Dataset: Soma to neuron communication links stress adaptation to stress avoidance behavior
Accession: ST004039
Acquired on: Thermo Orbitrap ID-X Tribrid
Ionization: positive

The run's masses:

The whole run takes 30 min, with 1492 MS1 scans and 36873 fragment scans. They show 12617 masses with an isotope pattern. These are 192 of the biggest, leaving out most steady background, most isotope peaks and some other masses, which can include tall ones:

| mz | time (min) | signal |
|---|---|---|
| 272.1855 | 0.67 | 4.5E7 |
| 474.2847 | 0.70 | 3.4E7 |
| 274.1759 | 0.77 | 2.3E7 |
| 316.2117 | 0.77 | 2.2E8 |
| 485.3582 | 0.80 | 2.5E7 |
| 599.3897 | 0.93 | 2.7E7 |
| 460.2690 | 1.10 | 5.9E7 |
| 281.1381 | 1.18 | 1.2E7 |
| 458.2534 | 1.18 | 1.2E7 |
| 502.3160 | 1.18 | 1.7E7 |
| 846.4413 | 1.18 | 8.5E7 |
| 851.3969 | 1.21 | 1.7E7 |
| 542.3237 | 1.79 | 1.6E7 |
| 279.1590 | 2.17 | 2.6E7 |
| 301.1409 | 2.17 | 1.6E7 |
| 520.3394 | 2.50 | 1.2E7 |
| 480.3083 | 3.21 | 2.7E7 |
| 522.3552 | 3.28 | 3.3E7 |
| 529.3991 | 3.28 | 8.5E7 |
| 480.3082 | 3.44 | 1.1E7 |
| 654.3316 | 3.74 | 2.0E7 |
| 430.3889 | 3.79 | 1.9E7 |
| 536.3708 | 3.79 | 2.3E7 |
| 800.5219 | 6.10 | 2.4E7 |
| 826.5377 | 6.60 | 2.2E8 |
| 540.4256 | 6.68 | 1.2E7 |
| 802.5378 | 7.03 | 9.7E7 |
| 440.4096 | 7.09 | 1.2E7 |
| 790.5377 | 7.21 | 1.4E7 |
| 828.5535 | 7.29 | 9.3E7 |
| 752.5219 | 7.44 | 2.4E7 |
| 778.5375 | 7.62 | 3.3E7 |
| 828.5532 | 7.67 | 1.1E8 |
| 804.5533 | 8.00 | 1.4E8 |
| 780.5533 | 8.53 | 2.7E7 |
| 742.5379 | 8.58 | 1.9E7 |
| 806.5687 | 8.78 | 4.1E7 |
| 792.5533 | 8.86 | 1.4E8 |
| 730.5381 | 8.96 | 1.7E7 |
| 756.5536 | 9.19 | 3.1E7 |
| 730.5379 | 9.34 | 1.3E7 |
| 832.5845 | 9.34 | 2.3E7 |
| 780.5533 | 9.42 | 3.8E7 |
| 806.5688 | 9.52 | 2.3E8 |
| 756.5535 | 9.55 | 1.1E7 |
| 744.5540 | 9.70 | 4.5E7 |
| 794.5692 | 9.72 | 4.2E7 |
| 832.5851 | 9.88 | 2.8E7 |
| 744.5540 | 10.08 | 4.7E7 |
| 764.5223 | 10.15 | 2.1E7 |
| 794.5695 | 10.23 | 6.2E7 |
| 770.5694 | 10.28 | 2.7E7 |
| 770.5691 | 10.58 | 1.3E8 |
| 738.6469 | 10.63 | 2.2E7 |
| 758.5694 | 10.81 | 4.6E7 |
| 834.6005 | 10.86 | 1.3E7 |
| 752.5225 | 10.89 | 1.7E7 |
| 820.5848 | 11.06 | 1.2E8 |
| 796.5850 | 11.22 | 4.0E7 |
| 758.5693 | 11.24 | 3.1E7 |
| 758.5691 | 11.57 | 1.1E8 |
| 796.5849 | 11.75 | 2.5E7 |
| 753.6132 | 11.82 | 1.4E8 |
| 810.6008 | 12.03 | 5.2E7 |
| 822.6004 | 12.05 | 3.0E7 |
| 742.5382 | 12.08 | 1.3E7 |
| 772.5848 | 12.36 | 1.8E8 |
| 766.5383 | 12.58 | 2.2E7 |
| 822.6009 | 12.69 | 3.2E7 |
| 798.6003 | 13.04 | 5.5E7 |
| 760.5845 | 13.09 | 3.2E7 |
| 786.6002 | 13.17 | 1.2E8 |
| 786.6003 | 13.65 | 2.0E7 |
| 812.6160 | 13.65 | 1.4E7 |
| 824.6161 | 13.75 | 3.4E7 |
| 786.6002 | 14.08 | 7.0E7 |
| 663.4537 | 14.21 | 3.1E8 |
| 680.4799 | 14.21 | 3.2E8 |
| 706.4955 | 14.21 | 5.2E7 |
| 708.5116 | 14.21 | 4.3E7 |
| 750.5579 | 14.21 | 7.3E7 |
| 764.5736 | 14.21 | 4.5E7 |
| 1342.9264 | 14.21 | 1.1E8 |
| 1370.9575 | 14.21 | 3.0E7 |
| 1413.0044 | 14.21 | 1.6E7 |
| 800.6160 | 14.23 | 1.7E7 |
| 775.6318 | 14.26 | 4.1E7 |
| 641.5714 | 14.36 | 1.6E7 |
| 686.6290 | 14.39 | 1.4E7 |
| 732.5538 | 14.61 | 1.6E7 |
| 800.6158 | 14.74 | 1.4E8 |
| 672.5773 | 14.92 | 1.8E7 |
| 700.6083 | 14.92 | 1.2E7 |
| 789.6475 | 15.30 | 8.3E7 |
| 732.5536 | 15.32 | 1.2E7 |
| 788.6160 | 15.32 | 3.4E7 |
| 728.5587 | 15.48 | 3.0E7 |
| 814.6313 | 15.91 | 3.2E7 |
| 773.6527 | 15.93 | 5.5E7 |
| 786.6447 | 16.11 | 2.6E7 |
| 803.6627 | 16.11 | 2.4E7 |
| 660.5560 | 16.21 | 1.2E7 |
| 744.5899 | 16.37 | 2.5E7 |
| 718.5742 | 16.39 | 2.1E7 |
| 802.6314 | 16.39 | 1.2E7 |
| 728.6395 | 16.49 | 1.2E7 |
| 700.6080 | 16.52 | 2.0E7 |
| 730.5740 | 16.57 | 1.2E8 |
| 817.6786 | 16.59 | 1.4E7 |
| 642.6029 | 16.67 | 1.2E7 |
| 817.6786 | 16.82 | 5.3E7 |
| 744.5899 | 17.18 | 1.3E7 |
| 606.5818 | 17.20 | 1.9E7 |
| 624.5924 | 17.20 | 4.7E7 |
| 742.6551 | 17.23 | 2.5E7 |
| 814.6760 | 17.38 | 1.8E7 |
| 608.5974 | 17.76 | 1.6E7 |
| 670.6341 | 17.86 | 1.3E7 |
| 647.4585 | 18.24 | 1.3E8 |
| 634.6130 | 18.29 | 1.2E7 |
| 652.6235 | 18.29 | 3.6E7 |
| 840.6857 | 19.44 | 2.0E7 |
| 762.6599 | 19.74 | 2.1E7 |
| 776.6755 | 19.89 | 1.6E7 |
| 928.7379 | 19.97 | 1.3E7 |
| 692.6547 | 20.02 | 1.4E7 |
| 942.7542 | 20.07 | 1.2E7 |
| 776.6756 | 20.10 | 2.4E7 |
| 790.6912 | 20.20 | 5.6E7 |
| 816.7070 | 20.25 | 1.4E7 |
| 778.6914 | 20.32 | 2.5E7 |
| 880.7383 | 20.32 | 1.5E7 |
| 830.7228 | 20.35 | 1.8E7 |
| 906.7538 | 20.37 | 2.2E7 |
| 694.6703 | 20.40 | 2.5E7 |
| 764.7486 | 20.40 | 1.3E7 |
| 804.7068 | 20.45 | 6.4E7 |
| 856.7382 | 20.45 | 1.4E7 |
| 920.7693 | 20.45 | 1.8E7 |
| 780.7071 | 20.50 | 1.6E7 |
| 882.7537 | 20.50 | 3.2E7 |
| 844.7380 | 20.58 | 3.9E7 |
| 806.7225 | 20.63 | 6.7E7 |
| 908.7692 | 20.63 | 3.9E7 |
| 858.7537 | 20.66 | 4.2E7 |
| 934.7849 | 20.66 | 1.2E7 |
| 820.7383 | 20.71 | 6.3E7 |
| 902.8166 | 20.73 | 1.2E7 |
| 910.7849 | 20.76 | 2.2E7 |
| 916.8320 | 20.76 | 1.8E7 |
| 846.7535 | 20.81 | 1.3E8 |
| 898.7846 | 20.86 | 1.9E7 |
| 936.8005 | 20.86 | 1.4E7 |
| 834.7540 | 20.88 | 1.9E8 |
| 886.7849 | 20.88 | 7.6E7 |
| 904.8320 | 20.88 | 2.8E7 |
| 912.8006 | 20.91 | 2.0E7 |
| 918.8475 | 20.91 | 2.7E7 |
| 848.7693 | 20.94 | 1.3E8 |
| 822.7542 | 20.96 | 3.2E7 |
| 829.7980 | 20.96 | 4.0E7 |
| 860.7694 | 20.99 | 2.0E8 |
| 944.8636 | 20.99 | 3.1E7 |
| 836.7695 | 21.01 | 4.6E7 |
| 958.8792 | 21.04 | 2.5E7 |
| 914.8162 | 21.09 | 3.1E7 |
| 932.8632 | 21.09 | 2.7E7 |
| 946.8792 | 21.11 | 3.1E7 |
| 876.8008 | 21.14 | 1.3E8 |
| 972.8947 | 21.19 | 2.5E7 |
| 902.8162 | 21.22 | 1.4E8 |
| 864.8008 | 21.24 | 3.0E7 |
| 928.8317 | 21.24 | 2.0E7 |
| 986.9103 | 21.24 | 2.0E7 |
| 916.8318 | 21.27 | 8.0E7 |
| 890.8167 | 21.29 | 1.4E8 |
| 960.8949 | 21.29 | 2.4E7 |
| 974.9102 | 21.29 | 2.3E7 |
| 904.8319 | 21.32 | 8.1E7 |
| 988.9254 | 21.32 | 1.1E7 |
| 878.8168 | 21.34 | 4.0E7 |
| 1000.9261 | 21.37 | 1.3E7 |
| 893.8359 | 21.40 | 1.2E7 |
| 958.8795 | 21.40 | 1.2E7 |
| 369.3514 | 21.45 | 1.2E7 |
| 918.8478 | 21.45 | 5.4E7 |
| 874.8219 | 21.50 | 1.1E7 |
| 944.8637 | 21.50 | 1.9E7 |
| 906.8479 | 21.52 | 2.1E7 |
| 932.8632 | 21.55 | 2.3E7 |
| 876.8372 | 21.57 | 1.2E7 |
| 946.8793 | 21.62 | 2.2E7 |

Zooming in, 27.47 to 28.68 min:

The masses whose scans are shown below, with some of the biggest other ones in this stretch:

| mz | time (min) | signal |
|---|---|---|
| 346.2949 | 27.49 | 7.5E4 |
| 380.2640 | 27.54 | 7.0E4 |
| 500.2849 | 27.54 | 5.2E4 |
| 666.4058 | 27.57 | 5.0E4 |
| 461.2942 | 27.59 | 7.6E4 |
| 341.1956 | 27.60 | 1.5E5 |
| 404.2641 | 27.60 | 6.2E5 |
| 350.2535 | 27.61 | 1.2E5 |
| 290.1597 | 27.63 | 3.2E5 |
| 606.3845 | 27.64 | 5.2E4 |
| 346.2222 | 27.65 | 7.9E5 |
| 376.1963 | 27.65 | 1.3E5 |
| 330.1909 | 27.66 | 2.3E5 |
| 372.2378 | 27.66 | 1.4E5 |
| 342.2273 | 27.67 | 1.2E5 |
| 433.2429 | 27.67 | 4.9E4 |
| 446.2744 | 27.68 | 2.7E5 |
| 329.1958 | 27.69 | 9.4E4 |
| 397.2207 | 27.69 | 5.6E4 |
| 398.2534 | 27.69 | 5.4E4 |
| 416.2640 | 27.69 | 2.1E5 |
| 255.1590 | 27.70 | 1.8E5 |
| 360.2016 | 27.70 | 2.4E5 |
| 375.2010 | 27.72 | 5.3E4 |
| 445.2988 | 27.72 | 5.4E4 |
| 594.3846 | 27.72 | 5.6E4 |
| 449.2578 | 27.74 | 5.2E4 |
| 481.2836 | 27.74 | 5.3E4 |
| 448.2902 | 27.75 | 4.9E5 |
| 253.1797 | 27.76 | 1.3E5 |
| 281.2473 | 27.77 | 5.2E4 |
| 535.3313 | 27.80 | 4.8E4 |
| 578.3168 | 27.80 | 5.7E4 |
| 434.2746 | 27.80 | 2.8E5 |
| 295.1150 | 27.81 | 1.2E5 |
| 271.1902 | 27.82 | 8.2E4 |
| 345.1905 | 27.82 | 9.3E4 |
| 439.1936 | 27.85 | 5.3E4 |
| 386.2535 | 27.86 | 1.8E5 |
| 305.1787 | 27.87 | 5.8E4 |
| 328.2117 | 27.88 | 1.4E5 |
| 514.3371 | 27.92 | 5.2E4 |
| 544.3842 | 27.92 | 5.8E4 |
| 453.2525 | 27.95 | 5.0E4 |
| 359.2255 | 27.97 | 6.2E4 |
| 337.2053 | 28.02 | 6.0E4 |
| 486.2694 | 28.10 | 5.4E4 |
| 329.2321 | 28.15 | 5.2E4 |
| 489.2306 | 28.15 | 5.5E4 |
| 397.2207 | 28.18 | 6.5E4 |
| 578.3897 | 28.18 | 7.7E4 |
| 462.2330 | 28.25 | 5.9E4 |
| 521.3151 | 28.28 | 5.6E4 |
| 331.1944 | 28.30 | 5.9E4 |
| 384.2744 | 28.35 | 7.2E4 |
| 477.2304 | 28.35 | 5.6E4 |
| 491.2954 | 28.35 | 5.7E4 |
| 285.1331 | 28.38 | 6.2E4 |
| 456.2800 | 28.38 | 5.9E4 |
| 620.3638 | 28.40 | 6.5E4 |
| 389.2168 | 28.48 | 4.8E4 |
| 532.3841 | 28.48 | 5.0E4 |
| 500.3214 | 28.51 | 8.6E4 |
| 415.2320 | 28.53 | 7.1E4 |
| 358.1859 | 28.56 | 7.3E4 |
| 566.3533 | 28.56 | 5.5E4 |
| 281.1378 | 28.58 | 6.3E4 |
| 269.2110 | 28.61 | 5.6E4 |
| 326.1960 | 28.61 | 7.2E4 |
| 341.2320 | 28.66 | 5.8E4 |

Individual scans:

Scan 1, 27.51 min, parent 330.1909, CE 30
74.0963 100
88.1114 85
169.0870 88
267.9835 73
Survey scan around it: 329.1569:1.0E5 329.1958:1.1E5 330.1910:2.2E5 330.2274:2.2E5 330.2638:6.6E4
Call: Tentative composition C16H28NO6+. (p = 0.64) The spectrum may be mixed.
Annotated peaks: 74.0963 C4H12N+; 88.1114 C5H14N+

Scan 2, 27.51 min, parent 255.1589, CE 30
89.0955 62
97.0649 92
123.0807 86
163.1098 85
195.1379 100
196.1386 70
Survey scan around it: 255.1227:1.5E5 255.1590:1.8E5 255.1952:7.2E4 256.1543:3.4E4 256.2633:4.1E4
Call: Tentative composition C14H23O4+. (p = 0.73) The spectrum may be mixed.
Possible structures for C14H22O4 [M+H]+ (probability): dimethyl dodec-6-ynedioate, COC(=O)CCCCC#CCCCCC(=O)OC (20%); CCC1C(OC)=CC(CC)(C(=O)OC)C=C1OC (3%); CC12CCC(=O)C=C1C(O)C(C(C)(O)CO)CC2 (3%); other (74%)
Annotated peaks: 89.0955 C5H13O+; 97.0649 C6H9O+; 123.0807 C8H11O+; 195.1379 C12H19O2+ (loss of C2H4O2)

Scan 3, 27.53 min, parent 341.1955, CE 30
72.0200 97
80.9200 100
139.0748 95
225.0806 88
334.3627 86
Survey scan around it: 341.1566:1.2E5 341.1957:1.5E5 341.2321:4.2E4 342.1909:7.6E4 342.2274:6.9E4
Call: Tentative composition C18H29O6+. Another ion of the same compound would help confirm this. The spectrum may be mixed.

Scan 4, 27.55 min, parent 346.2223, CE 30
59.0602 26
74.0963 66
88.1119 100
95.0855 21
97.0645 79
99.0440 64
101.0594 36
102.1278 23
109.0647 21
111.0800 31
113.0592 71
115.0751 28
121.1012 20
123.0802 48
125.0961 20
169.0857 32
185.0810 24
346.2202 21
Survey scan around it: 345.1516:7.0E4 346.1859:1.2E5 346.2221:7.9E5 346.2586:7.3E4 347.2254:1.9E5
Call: Tentative composition C17H32NO6+. This scan alone may not settle the call. (p = 0.88).
Annotated peaks: 74.0963 C4H12N+; 88.1119 C5H14N+; 95.0855 C7H11+; 97.0645 C6H9O+; 99.0440 C5H7O2+; 101.0594 C5H9O2+; 102.1278 C6H16N+; 109.0647 C7H9O+; 111.0800 C7H11O+; 113.0592 C6H9O2+; 115.0751 C6H11O2+; 121.1012 C9H13+; 123.0802 C8H11O+; 125.0961 C8H13O+; 169.0857 C9H13O3+; 185.0810 C9H13O4+; 346.2202 C17H32NO6+ precursor

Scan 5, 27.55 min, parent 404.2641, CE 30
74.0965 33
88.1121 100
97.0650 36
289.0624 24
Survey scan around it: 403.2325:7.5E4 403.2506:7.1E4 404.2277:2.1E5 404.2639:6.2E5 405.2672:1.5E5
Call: Tentative composition C20H38NO7+. (p = 0.59).
Annotated peaks: 74.0965 C4H12N+; 88.1121 C5H14N+; 97.0650 C6H9O+

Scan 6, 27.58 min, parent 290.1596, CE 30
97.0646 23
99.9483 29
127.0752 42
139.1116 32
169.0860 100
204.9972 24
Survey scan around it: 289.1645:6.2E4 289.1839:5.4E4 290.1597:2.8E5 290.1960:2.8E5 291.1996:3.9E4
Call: Tentative composition C13H24NO6+. (p = 0.71) The spectrum may be mixed.
Annotated peaks: 97.0646 C6H9O+; 127.0752 C7H11O2+; 139.1116 C9H15O+; 169.0860 C9H13O3+

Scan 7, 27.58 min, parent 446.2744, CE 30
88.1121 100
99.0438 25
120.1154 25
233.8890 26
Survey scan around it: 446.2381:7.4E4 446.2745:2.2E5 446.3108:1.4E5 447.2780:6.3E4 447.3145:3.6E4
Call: Tentative composition C22H40NO8+. Another ion of the same compound would help confirm this. (p = 0.54) The spectrum may be mixed.
Annotated peaks: 88.1121 C5H14N+; 99.0438 C5H7O2+

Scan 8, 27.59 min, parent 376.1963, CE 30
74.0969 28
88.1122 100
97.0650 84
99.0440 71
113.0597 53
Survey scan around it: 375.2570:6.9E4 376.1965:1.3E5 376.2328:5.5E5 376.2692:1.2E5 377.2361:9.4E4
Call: Tentative composition C17H30NO8+. (p = 0.57) The spectrum may be mixed.
Annotated peaks: 74.0969 C4H12N+; 88.1122 C5H14N+; 97.0650 C6H9O+; 99.0440 C5H7O2+; 113.0597 C6H9O2+

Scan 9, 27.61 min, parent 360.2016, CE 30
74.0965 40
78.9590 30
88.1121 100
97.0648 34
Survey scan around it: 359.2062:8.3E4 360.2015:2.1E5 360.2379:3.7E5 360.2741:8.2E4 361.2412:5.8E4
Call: Tentative composition C17H30NO7+. (p = 0.51) The spectrum may be mixed.
Annotated peaks: 74.0965 C4H12N+; 88.1121 C5H14N+; 97.0648 C6H9O+

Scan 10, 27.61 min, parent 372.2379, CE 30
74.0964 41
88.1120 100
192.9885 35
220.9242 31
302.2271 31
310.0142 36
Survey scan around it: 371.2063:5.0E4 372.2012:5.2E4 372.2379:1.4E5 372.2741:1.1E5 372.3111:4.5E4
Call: Tentative composition C19H34NO6+. Another ion of the same compound would help confirm this. (p = 0.68) The spectrum may be mixed.
Annotated peaks: 74.0964 C4H12N+; 88.1120 C5H14N+

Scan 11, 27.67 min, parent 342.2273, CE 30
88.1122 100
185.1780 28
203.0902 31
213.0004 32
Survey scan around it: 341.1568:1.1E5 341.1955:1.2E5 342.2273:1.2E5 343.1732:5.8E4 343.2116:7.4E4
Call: The ion is C18H32NO5+. Another ion of the same compound would help confirm this. (p = 0.91).
Annotated peaks: 88.1122 C5H14N+; 203.0902 C9H15O5+

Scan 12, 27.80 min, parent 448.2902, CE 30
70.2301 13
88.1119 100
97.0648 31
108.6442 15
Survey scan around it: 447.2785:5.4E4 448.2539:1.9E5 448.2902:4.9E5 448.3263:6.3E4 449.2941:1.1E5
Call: The ion is C22H42NO8+. This scan alone may not settle the call. (p = 0.91).
Annotated peaks: 97.0648 C6H9O+

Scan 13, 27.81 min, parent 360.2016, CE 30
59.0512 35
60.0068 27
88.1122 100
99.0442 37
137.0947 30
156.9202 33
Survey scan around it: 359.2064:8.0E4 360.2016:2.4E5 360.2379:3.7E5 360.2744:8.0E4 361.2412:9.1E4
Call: Tentative composition C17H30NO7+. This scan alone may not settle the call. (p = 0.83) The spectrum may be mixed.
Annotated peaks: 88.1122 C5H14N+; 99.0442 C5H7O2+

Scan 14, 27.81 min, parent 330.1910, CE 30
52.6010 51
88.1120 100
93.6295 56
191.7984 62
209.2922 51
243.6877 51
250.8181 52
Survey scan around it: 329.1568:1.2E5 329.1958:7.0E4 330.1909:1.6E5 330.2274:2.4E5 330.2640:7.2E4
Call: Tentative composition C16H28NO6+. Much of the strong signal is not assigned to this ion. The spectrum may be mixed.

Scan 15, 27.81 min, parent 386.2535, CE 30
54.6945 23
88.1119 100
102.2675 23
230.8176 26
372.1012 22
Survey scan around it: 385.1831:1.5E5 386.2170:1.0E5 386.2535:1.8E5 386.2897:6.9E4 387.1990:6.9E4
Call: Tentative composition C20H36NO6+. (p = 0.78) The spectrum may be mixed.

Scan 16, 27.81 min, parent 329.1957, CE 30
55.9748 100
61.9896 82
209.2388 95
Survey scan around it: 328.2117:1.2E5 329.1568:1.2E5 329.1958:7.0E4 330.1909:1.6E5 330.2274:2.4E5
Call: Tentative composition C17H29O6+. Another ion of the same compound would help confirm this. Much of the strong signal is not assigned to this ion. The spectrum may be mixed.

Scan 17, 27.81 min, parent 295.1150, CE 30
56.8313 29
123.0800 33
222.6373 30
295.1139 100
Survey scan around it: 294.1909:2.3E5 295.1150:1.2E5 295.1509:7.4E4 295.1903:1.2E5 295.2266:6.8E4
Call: The ion is C13H20NaO6+. Another ion of the same compound would help confirm this. The spectrum may be mixed.

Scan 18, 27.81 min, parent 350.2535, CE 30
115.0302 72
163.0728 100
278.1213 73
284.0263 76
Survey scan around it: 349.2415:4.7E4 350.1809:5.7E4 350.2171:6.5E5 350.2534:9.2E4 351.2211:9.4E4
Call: Tentative composition C17H36NO6+. This scan alone may not settle the call. Much of the strong signal is not assigned to this ion. The spectrum may be mixed.

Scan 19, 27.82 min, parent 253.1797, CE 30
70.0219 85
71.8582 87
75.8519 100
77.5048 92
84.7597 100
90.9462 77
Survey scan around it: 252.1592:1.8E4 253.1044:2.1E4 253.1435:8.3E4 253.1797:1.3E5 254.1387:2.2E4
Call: Tentative composition C15H25O3+. This scan alone may not settle the call. Much of the strong signal is not assigned to this ion.

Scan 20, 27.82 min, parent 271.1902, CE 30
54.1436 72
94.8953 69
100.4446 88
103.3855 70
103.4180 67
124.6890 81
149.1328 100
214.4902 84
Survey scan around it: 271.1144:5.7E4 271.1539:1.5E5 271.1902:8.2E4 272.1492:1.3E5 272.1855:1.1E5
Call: Tentative composition C15H27O4+. This scan alone may not settle the call. Much of the strong signal is not assigned to this ion. The spectrum may be mixed.

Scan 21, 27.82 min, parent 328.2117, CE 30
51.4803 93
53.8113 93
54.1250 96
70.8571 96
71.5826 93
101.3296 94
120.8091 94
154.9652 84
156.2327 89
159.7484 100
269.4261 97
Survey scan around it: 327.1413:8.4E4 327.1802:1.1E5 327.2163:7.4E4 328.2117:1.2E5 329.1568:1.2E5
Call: Tentative composition C17H30NO5+. This scan alone may not settle the call. Much of the strong signal is not assigned to this ion. The spectrum may be mixed.

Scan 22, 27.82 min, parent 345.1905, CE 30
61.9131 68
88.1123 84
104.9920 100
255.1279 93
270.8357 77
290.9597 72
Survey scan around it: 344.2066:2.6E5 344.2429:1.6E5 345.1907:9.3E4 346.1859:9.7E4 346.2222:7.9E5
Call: Tentative composition C17H29O7+. Another ion of the same compound would help confirm this. Much of the strong signal is not assigned to this ion. The spectrum may be mixed.

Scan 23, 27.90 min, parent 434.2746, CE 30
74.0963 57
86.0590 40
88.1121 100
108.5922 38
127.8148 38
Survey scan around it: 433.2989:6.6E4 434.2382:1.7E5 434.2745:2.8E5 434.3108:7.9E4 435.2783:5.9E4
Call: Tentative composition C21H40NO8+. (p = 0.51) The spectrum may be mixed.
Annotated peaks: 74.0963 C4H12N+; 86.0590 C4H8NO+; 88.1121 C5H14N+

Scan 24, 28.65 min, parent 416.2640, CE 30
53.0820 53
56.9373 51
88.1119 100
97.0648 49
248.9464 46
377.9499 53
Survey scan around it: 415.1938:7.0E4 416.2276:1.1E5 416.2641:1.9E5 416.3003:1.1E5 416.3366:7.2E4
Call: Tentative composition C21H38NO7+. Another ion of the same compound would help confirm this. Much of the strong signal is not assigned to this ion. The spectrum may be mixed.

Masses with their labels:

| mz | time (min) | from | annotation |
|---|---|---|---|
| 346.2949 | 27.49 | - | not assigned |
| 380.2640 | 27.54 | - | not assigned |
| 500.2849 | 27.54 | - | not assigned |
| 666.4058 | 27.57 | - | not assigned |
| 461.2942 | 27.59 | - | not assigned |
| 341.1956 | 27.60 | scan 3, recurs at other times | tentatively C18H29O6+ (the spectrum may be mixed) (perhaps background, or a peak's tail) |
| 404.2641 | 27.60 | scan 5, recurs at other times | tentatively C20H38NO7+ (perhaps background, or a peak's tail) |
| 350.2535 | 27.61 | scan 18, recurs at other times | tentatively C17H36NO6+ (the spectrum may be mixed) (perhaps background, or a peak's tail) |
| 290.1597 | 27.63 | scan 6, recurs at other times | tentatively C13H24NO6+ (the spectrum may be mixed) (perhaps background, or a peak's tail) |
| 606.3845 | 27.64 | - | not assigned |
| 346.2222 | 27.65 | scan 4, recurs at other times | tentatively C17H32NO6+ (perhaps background, or a peak's tail) |
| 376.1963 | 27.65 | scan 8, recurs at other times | tentatively C17H30NO8+ (the spectrum may be mixed) (perhaps background, or a peak's tail) |
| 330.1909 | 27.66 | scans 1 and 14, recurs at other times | tentatively C16H28NO6+ (the spectrum may be mixed) (perhaps background, or a peak's tail) |
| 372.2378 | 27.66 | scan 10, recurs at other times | tentatively C19H34NO6+ (the spectrum may be mixed) (perhaps background, or a peak's tail) |
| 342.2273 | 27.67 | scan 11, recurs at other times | probably C18H32NO5+ (perhaps background, or a peak's tail) |
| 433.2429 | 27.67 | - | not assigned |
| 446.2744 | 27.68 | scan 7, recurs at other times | tentatively C22H40NO8+ (the spectrum may be mixed) (perhaps background, or a peak's tail) |
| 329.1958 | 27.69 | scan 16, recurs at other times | tentatively C17H29O6+ (the spectrum may be mixed) (perhaps background, or a peak's tail) |
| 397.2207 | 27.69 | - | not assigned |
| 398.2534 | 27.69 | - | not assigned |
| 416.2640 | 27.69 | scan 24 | tentatively C21H38NO7+ (the spectrum may be mixed) |
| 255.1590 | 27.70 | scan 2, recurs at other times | tentatively C14H23O4+ (the spectrum may be mixed) (perhaps background, or a peak's tail) |
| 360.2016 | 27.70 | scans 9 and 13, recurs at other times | tentatively C17H30NO7+ (the spectrum may be mixed) (perhaps background, or a peak's tail) |
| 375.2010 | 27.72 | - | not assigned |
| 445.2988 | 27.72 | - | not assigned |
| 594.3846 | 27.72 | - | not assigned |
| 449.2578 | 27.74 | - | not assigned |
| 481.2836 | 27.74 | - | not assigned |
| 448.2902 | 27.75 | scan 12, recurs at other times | probably C22H42NO8+ (perhaps background, or a peak's tail) |
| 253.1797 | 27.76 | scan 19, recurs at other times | tentatively C15H25O3+ (the spectrum may be mixed) (perhaps background, or a peak's tail) |
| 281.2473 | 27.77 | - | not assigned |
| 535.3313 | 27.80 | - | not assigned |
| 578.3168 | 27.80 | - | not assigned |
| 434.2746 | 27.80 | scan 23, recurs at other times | tentatively C21H40NO8+ (the spectrum may be mixed) (perhaps background, or a peak's tail) |
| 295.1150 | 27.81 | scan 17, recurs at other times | probably C13H20NaO6+ (the spectrum may be mixed) (perhaps background, or a peak's tail) |
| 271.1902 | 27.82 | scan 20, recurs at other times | tentatively C15H27O4+ (the spectrum may be mixed) (perhaps background, or a peak's tail) |
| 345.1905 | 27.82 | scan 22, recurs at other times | tentatively C17H29O7+ (the spectrum may be mixed) (perhaps background, or a peak's tail) |
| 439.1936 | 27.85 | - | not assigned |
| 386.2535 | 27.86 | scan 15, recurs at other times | tentatively C20H36NO6+ (the spectrum may be mixed) (perhaps background, or a peak's tail) |
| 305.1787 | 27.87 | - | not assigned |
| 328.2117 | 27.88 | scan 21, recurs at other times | tentatively C17H30NO5+ (the spectrum may be mixed) (perhaps background, or a peak's tail) |
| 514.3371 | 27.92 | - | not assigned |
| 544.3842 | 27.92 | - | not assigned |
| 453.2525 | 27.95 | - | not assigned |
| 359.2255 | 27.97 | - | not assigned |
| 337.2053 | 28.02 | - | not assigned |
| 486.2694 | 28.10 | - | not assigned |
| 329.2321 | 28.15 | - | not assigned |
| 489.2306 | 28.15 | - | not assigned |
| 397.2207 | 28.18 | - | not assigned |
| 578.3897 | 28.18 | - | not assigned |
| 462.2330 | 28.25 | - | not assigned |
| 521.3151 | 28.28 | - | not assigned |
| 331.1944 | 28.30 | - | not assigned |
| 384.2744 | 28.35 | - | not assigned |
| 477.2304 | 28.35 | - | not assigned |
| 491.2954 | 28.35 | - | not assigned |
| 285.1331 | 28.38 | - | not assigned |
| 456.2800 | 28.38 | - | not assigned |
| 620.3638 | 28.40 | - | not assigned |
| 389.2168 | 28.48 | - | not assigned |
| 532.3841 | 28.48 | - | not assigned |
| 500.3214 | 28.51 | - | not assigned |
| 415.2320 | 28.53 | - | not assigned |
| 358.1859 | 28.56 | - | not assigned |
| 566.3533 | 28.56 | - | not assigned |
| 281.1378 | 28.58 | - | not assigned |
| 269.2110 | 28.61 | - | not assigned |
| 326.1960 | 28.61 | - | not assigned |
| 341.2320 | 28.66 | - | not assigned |